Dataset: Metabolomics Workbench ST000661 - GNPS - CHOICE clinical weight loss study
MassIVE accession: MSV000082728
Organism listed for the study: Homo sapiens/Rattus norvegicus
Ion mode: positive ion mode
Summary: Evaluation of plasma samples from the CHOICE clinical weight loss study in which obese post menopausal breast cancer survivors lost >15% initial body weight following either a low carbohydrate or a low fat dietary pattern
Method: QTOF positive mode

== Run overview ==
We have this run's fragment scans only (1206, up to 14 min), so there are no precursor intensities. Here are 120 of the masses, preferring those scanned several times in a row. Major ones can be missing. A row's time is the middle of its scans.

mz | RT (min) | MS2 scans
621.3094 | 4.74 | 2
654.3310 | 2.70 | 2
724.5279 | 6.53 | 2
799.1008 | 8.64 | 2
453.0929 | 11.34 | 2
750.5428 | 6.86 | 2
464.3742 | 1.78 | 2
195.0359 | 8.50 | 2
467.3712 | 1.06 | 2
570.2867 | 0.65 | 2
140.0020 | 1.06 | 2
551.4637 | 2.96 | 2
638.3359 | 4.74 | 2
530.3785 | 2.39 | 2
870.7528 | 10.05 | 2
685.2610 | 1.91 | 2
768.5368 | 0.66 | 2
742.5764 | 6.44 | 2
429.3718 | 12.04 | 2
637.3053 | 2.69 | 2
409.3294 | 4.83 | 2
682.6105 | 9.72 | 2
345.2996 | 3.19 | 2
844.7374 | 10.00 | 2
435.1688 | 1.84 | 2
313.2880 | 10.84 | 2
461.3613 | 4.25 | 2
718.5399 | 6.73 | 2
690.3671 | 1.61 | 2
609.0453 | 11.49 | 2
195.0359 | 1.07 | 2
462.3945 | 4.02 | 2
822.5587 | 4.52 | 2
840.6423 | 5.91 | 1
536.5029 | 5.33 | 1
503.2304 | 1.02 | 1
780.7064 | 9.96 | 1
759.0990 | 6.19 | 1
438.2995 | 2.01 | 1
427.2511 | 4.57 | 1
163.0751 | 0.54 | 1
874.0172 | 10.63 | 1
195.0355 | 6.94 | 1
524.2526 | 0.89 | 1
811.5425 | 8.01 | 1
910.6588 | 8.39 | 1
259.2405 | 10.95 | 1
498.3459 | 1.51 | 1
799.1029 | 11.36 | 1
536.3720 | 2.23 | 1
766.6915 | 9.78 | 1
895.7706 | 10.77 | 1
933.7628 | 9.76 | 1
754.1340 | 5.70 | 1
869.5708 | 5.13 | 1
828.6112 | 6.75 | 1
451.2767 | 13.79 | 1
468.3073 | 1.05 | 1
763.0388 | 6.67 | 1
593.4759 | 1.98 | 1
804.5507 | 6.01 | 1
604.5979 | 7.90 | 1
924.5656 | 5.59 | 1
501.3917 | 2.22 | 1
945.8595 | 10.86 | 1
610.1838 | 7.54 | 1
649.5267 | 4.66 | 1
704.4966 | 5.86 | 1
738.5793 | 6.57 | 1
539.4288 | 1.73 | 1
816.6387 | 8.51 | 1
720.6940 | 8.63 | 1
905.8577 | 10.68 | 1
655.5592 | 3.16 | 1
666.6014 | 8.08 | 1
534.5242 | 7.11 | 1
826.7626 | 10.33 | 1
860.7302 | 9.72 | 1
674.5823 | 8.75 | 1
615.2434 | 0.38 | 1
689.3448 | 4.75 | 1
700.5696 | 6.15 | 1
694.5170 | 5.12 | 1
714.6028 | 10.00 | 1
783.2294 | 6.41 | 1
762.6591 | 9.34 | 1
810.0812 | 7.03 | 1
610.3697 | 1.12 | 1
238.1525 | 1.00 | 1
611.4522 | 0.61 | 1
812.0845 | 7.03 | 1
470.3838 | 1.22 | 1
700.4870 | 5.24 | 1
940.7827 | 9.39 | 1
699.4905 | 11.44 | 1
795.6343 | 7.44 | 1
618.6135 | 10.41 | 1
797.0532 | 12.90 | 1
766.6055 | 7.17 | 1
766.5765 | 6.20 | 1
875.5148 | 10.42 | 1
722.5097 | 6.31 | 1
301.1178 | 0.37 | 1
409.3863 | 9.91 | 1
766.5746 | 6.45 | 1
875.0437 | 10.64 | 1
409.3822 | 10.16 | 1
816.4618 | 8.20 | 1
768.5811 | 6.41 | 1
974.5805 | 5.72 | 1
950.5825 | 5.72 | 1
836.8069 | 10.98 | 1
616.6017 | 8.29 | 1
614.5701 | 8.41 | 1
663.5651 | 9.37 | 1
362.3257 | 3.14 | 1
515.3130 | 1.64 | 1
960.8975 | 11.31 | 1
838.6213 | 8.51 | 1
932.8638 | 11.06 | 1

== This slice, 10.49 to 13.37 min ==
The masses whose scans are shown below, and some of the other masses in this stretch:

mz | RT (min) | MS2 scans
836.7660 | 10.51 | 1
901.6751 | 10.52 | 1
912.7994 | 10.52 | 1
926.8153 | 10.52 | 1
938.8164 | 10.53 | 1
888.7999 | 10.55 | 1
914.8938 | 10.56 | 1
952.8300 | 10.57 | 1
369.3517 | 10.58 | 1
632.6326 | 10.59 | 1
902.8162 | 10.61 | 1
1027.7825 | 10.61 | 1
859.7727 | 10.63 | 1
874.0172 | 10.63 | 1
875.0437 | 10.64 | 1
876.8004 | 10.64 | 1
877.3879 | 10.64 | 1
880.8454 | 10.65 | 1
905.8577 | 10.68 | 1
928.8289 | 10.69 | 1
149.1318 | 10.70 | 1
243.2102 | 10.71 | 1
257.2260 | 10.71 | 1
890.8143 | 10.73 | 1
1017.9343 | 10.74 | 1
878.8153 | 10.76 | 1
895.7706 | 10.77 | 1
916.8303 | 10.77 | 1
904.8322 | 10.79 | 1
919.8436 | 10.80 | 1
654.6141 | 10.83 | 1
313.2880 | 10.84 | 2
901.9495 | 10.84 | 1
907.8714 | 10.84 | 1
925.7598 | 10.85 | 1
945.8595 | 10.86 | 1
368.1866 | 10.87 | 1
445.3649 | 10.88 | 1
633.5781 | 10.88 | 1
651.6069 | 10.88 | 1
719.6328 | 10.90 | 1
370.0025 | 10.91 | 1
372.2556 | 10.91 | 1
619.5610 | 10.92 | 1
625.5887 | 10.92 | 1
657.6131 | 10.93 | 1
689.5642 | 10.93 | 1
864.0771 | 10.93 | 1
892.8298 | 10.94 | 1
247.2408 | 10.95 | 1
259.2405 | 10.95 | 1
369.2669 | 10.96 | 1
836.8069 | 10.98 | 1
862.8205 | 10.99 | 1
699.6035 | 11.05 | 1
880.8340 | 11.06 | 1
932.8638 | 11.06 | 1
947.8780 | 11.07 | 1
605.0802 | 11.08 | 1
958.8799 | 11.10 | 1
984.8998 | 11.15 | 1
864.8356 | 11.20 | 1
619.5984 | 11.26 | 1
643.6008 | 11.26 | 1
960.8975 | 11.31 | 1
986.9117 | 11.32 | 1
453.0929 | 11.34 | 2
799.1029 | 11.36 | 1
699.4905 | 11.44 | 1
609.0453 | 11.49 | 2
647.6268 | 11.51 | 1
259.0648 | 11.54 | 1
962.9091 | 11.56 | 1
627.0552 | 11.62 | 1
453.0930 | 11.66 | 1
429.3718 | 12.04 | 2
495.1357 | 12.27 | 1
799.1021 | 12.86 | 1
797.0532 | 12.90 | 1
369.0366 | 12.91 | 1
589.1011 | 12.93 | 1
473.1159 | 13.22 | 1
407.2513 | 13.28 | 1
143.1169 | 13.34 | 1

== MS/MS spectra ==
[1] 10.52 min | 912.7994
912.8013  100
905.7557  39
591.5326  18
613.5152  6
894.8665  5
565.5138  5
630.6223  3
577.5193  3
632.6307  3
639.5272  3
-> The ion is C58H106NO6+. A better scan would help confirm this.

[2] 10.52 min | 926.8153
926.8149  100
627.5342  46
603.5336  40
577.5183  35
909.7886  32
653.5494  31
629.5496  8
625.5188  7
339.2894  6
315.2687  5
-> Lipid: TG 56:5 (C59H104O6, [M+NH4]+). Only the total of carbons and double bonds is known.
Fragment ions:
315.2687 C22H35O+
339.2894 C21H39O3+
577.5183 C37H69O4+
603.5336 C39H71O4+
625.5188 C41H69O4+
627.5342 C41H71O4+
629.5496 C41H73O4+
653.5494 C43H73O4+
909.7886 C59H105O6+ loss of NH3
926.8149 C59H108NO6+ precursor

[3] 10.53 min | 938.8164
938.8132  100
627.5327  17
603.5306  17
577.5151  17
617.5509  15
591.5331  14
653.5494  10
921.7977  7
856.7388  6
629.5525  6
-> Formula only (level 4): ion C60H108NO6+; adduct uncertain.
Fragment ions:
591.5331 C38H71O4+
617.5509 C40H73O4+
629.5525 C41H73O4+
653.5494 C43H73O4+
856.7388 C54H98NO6+ loss of C6H10
921.7977 C60H105O6+ loss of NH3
938.8132 C60H108NO6+ precursor

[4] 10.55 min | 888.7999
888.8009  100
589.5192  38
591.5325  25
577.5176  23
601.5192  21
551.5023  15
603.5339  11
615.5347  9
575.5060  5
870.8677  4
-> triacylglycerol; TG 53:3; C56H102O6; [M+NH4]+.
Fragment ions:
551.5023 C35H67O4+
575.5060 C37H67O4+
577.5176 C37H69O4+
589.5192 C38H69O4+
601.5192 C39H69O4+
603.5339 C39H71O4+
615.5347 C40H71O4+
888.8009 C56H106NO6+ precursor

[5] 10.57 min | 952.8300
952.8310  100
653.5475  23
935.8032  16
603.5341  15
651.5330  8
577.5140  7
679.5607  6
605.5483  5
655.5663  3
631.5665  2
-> Level 3: TG 58:6 | C61H106O6 | [M+NH4]+. Sum composition; the individual chains are not resolved.
Fragment ions:
603.5341 C39H71O4+
631.5665 C41H75O4+
651.5330 C43H71O4+
655.5663 C43H75O4+
952.8310 C61H110NO6+ precursor

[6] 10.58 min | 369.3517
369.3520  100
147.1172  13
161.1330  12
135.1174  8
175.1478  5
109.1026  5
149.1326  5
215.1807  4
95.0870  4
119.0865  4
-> The ion is C27H45+. Confidence 1.00. Class: Steroids and steroid derivatives.
Fragment ions:
119.0865 C9H11+
135.1174 C10H15+
147.1172 C11H15+
149.1326 C11H17+
161.1330 C12H17+
175.1478 C13H19+
215.1807 C16H23+
369.3520 C27H45+ precursor

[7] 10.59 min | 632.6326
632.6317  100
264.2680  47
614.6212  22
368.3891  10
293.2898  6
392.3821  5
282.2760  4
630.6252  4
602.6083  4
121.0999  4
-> ceramide; Cer 18:1;O2/24:0; C42H83NO3; [M+H-H2O]+.
Fragment ions:
264.2680 C18H34N+
368.3891 C24H50NO+
632.6317 C42H82NO2+ precursor

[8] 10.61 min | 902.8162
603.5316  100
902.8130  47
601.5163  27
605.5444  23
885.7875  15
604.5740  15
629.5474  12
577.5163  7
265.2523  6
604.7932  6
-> triacylglycerol; TG 54:3; C57H104O6; [M+NH4]+.
Fragment ions:
265.2523 C18H33O+
902.8130 C57H108NO6+ precursor

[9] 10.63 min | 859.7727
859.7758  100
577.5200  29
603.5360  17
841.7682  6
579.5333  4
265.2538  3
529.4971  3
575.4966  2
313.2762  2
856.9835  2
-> C55H103O6+; most likely C55H102O6 as [M+H]+. No structure assigned. Confidence 0.98. Class: Glycerolipids.
Fragment ions:
265.2538 C18H33O+
313.2762 C19H37O3+
529.4971 C36H65O2+
577.5200 C37H69O4+
579.5333 C37H71O4+
603.5360 C39H71O4+
841.7682 C55H101O5+ loss of H2O
859.7758 C55H103O6+ precursor

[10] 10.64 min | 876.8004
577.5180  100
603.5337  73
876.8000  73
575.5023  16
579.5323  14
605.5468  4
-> Comes out with scan 9, and the two masses fit one molecule, C55H102O6, as [M+H]+ there and [M+NH4]+ here. Level 3: TG 52:2 | C55H102O6 | [M+NH4]+. Only the total of carbons and double bonds is known.
Fragment ions:
575.5023 C37H67O4+
577.5180 C37H69O4+
603.5337 C39H71O4+
876.8000 C55H106NO6+ precursor

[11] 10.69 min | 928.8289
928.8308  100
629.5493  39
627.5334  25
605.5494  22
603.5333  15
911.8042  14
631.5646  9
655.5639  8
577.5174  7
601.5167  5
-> Level 3: TG 56:4 | C59H106O6 | [M+NH4]+.
Fragment ions:
603.5333 C39H71O4+
605.5494 C39H73O4+
627.5334 C41H71O4+
629.5493 C41H73O4+
631.5646 C41H75O4+
911.8042 C59H107O6+ loss of NH3
928.8308 C59H110NO6+ precursor

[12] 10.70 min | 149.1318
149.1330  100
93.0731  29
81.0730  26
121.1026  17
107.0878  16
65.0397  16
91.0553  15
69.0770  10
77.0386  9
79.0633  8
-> The ion is C11H17+. A better scan would help confirm this.

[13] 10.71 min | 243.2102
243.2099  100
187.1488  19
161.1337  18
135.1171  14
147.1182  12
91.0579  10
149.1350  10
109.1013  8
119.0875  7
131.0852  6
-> The ion is C18H27+. Confidence 0.92.
Fragment ions:
109.1013 C8H13+
131.0852 C10H11+
135.1171 C10H15+
147.1182 C11H15+ loss of C7H12
161.1337 C12H17+ loss of C6H10
187.1488 C14H19+ loss of C4H8
243.2099 C18H27+ precursor

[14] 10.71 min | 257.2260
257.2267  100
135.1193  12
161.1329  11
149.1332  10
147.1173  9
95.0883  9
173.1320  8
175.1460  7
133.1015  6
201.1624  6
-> The ion is C19H29+. Confidence 1.00.
Chance of each structure:
Androstane-3,17-diol, CC12CCC3C(CCC4CC(O)CCC43C)C1CCC2O as [M+H-2H2O]+: 0.16
CC12CCCC1C1CC=C3CC(O)CCC3(C)C1CC2 as [M+H-H2O]+: 0.09
CC12CCCC=C1CCC1C2CCC2(C)C(O)CCC12 as [M+H-H2O]+: 0.09
not listed: 0.66
Fragment ions:
133.1015 C10H13+
147.1173 C11H15+
149.1332 C11H17+
161.1329 C12H17+ loss of C7H12
173.1320 C13H17+ loss of C6H12
257.2267 C19H29+ precursor

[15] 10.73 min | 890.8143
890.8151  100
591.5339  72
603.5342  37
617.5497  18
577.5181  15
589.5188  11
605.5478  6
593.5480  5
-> [M+NH4]+ of TG 53:2, C56H104O6 (rule-based lipid annotation).
Fragment ions:
577.5181 C37H69O4+
589.5188 C38H69O4+
591.5339 C38H71O4+
603.5342 C39H71O4+
617.5497 C40H73O4+
890.8151 C56H108NO6+ precursor

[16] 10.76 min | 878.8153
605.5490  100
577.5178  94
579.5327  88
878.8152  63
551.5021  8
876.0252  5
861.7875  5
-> Lipid: TG 52:1 (C55H104O6, [M+NH4]+).
Fragment ions:
551.5021 C35H67O4+
577.5178 C37H69O4+
605.5490 C39H73O4+
878.8152 C55H108NO6+ precursor

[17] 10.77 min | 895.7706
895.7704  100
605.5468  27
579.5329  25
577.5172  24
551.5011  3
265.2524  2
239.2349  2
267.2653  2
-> Appears at about the same time as scan 15, and together they fit one molecule, C56H104O6, as [M+NH4]+ there and [M+Na]+ here. The ion is then C56H104NaO6+.
Fragment ions:
551.5011 C33H68NaO4+
577.5172 C35H70NaO4+
579.5329 C35H72NaO4+
605.5468 C37H74NaO4+
895.7704 C56H104NaO6+ precursor

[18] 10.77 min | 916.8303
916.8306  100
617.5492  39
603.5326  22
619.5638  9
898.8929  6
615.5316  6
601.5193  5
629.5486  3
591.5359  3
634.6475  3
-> [M+NH4]+ of TG 55:3, C58H106O6 (rule-based lipid annotation). Only the total of carbons and double bonds is known.
Fragment ions:
591.5359 C38H71O4+
601.5193 C39H69O4+
617.5492 C40H73O4+
916.8306 C58H110NO6+ precursor

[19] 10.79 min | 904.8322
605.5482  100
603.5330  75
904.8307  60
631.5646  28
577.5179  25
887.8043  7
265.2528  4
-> Level 3: TG 54:2 | C57H106O6 | [M+NH4]+.
Fragment ions:
265.2528 C18H33O+
577.5179 C37H69O4+
631.5646 C41H75O4+
887.8043 C57H107O6+ loss of NH3
904.8307 C57H110NO6+ precursor

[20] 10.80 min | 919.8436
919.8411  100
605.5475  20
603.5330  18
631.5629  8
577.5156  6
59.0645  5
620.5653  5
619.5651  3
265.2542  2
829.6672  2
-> The ion is C57H111N2O6+. This ion alone may not settle the call. Confidence 0.92.
Fragment ions:
265.2542 C18H33O+
577.5156 C32H69N2O6+
603.5330 C34H71N2O6+
605.5475 C34H73N2O6+
620.5653 C39H74NO4+
631.5629 C36H75N2O6+
919.8411 C57H111N2O6+ precursor

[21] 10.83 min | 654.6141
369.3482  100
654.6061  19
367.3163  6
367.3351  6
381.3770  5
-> Tentative composition C42H81NNaO2+. This ion alone may not settle the call. Confidence 0.55.

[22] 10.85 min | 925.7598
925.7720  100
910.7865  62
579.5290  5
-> Appears at about the same time as scan 19, and together they fit one molecule, C57H106O6, as [M+NH4]+ there and [M+K]+ here. The ion is then C57H106KO6+.

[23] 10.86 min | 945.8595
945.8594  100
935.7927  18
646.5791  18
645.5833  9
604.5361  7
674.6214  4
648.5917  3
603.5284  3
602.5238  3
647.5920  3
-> Tentative composition C59H113N2O6+. This ion alone may not settle the call. Confidence 0.87.
Fragment ions:
646.5791 C41H76NO4+
647.5920 C37H79N2O6+
648.5917 C41H78NO4+
945.8594 C59H113N2O6+ precursor

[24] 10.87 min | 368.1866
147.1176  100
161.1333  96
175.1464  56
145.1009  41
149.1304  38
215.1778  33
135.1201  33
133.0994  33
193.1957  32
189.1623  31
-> Tentative composition C22H26NO4+. A better scan would help confirm this.

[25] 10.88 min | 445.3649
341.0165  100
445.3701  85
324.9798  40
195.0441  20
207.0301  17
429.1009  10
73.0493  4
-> Likely siloxane background ion. Confidence 0.95.

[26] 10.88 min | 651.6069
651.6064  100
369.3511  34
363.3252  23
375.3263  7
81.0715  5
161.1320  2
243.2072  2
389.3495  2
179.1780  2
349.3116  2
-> A weak lead: CE 18:1, C45H78O2, [M+H]+. Confidence 0.59.
Fragment ions:
161.1320 C12H17+
349.3116 C23H41O2+
363.3252 C24H43O2+
369.3511 C27H45+
375.3263 C25H43O2+
651.6064 C45H79O2+ precursor

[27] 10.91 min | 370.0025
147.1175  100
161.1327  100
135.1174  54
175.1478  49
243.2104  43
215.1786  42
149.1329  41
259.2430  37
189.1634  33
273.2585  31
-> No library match. No confident formula. Fragments with one fitting formula: 161.1327 C12H17+, 149.1329 C11H17+, 147.1175 C11H15+, 135.1174 C10H15+.

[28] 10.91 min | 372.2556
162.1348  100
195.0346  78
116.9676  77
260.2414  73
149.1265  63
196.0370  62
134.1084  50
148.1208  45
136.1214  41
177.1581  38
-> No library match. No confident formula.

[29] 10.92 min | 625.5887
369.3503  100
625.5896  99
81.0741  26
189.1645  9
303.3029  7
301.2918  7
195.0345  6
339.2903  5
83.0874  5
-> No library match. Ranked ion formulas (unconfirmed): C38H77N2O4+, score 0.35.

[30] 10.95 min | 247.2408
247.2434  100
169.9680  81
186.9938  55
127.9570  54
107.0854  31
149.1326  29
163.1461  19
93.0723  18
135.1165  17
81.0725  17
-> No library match. No confident formula. Fragments with one fitting formula: 149.1326 C11H17+, 135.1165 C10H15+, 107.0854 C8H11+.

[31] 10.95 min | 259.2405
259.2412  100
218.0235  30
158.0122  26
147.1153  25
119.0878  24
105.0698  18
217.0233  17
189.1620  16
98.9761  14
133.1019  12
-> Tentative composition C19H31+. A better scan would help confirm this.

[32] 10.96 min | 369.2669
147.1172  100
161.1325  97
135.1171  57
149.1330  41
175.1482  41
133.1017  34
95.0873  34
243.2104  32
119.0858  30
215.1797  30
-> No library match. No confident formula. Fragments with one fitting formula: 161.1325 C12H17+, 149.1330 C11H17+, 147.1172 C11H15+, 135.1171 C10H15+, 133.1017 C10H13+, 119.0858 C9H11+.

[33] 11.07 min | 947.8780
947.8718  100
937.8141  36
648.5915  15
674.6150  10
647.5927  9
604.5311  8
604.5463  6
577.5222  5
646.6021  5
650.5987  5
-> Tentative composition C60H116NO6+. What was isolated is the M+1 isotope of that ion.

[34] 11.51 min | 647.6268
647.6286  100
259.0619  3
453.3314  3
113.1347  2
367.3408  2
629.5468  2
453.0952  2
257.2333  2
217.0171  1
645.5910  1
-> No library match. No confident formula.

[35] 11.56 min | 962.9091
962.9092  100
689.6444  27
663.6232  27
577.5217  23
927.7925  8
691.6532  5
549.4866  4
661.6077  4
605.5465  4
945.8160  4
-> [M+NH4]+ of C61H116O6. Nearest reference: TG 58:1; the fit is partial.
Fragment ions:
577.5217 C37H69O4+
689.6444 C45H85O4+
962.9092 C61H120NO6+ precursor

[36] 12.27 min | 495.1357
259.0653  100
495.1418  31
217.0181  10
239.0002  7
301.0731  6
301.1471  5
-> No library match. Ranked ion formulas (unconfirmed): C20H31O10S2+, score 0.43.

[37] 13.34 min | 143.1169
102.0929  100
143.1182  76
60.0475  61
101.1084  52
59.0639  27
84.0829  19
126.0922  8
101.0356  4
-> Tentative composition C7H15N2O+. The call may need more than this one scan. Some main peaks are unassigned, so the spectrum may be mixed.

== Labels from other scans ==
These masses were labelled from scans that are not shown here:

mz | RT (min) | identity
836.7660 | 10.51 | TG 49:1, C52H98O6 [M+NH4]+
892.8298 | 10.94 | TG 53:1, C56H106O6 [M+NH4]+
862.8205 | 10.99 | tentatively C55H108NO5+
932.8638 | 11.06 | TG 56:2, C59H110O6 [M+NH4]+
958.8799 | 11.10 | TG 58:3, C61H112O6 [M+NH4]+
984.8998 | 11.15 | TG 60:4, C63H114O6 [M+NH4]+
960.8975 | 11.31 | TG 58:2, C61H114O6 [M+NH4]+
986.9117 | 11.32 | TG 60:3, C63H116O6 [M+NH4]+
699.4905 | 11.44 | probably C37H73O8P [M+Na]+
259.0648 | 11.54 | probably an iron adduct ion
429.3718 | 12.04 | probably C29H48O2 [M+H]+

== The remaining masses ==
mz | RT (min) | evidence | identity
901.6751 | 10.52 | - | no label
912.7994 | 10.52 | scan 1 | probably C58H106NO6+
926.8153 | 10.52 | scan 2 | TG 56:5, C59H104O6 [M+NH4]+
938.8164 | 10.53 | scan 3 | C60H108NO6+
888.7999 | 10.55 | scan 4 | TG 53:3, C56H102O6 [M+NH4]+
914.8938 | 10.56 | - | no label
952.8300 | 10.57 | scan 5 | TG 58:6, C61H106O6 [M+NH4]+
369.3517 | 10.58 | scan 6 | C27H45+
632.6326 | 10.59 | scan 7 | Cer 18:1;O2/24:0, C42H83NO3 [M+H-H2O]+
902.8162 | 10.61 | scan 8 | TG 54:3, C57H104O6 [M+NH4]+
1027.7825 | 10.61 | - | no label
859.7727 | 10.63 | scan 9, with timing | probably [M+H]+ of the molecule that gives 876.8004 (TG 52:2)
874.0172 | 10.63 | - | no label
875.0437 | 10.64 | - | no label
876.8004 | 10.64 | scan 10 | TG 52:2, C55H102O6 [M+NH4]+
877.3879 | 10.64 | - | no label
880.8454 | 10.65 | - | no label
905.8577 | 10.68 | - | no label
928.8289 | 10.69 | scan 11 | TG 56:4, C59H106O6 [M+NH4]+
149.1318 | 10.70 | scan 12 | probably C11H17+
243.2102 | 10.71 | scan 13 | C18H27+
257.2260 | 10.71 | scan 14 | C19H29+
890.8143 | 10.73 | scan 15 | TG 53:2, C56H104O6 [M+NH4]+
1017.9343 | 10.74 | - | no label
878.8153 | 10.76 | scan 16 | TG 52:1, C55H104O6 [M+NH4]+
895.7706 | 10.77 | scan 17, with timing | probably [M+Na]+ of the molecule that gives 890.8143 (TG 53:2)
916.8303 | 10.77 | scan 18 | TG 55:3, C58H106O6 [M+NH4]+
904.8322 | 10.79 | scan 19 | TG 54:2, C57H106O6 [M+NH4]+
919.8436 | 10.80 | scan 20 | probably C57H111N2O6+
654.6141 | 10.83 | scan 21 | tentatively C42H81NNaO2+
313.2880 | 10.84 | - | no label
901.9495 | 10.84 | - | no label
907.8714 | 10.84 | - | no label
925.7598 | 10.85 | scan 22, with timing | probably [M+K]+ of the molecule that gives 904.8322 (TG 54:2)
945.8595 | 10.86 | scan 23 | tentatively C59H113N2O6+
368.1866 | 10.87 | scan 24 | tentatively C22H26NO4+
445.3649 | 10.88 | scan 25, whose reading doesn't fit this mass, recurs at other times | no label (perhaps background, or a peak's tail)
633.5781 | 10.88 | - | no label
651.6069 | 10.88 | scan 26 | tentatively CE 18:1, C45H78O2 [M+H]+
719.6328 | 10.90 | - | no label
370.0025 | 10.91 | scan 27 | no label
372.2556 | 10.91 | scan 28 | no label
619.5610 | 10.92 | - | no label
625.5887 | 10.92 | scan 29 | no label
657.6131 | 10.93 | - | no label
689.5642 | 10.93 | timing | probably [M+K]+ of the molecule that gives 651.6069 (tentatively CE 18:1)
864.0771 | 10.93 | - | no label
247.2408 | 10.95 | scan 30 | no label
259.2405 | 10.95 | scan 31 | tentatively C19H31+
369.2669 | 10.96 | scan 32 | no label
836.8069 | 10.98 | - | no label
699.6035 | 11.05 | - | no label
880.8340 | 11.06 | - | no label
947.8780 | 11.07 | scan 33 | perhaps an isotope peak of C60H116NO6+
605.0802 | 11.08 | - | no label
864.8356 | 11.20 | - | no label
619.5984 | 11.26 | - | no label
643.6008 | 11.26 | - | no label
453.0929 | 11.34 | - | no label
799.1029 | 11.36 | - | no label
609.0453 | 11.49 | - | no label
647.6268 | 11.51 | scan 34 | no label
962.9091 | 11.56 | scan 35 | tentatively TG 58:1 or an isomer, C61H116O6 [M+NH4]+
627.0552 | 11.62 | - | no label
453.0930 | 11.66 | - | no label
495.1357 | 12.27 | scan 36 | no label
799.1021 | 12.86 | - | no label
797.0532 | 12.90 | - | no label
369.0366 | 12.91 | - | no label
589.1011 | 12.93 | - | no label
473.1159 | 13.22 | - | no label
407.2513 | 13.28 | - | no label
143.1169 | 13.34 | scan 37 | tentatively C7H15N2O+ (the spectrum may be mixed)

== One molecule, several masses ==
- At 10.64 min, 2 masses probably come from one molecule, TG 52:2 (C55H102O6): 876.8004 [M+NH4]+ and 859.7727 [M+H]+.
- At 10.73 min, 2 masses probably come from one molecule, TG 53:2 (C56H104O6): 890.8143 [M+NH4]+ and 895.7706 [M+Na]+.
- At 10.79 min, 2 masses probably come from one molecule, TG 54:2 (C57H106O6): 904.8322 [M+NH4]+ and 925.7598 [M+K]+.
- At 10.88 min, 2 masses probably come from one molecule, tentatively CE 18:1 (C45H78O2): 651.6069 [M+H]+ and 689.5642 [M+K]+.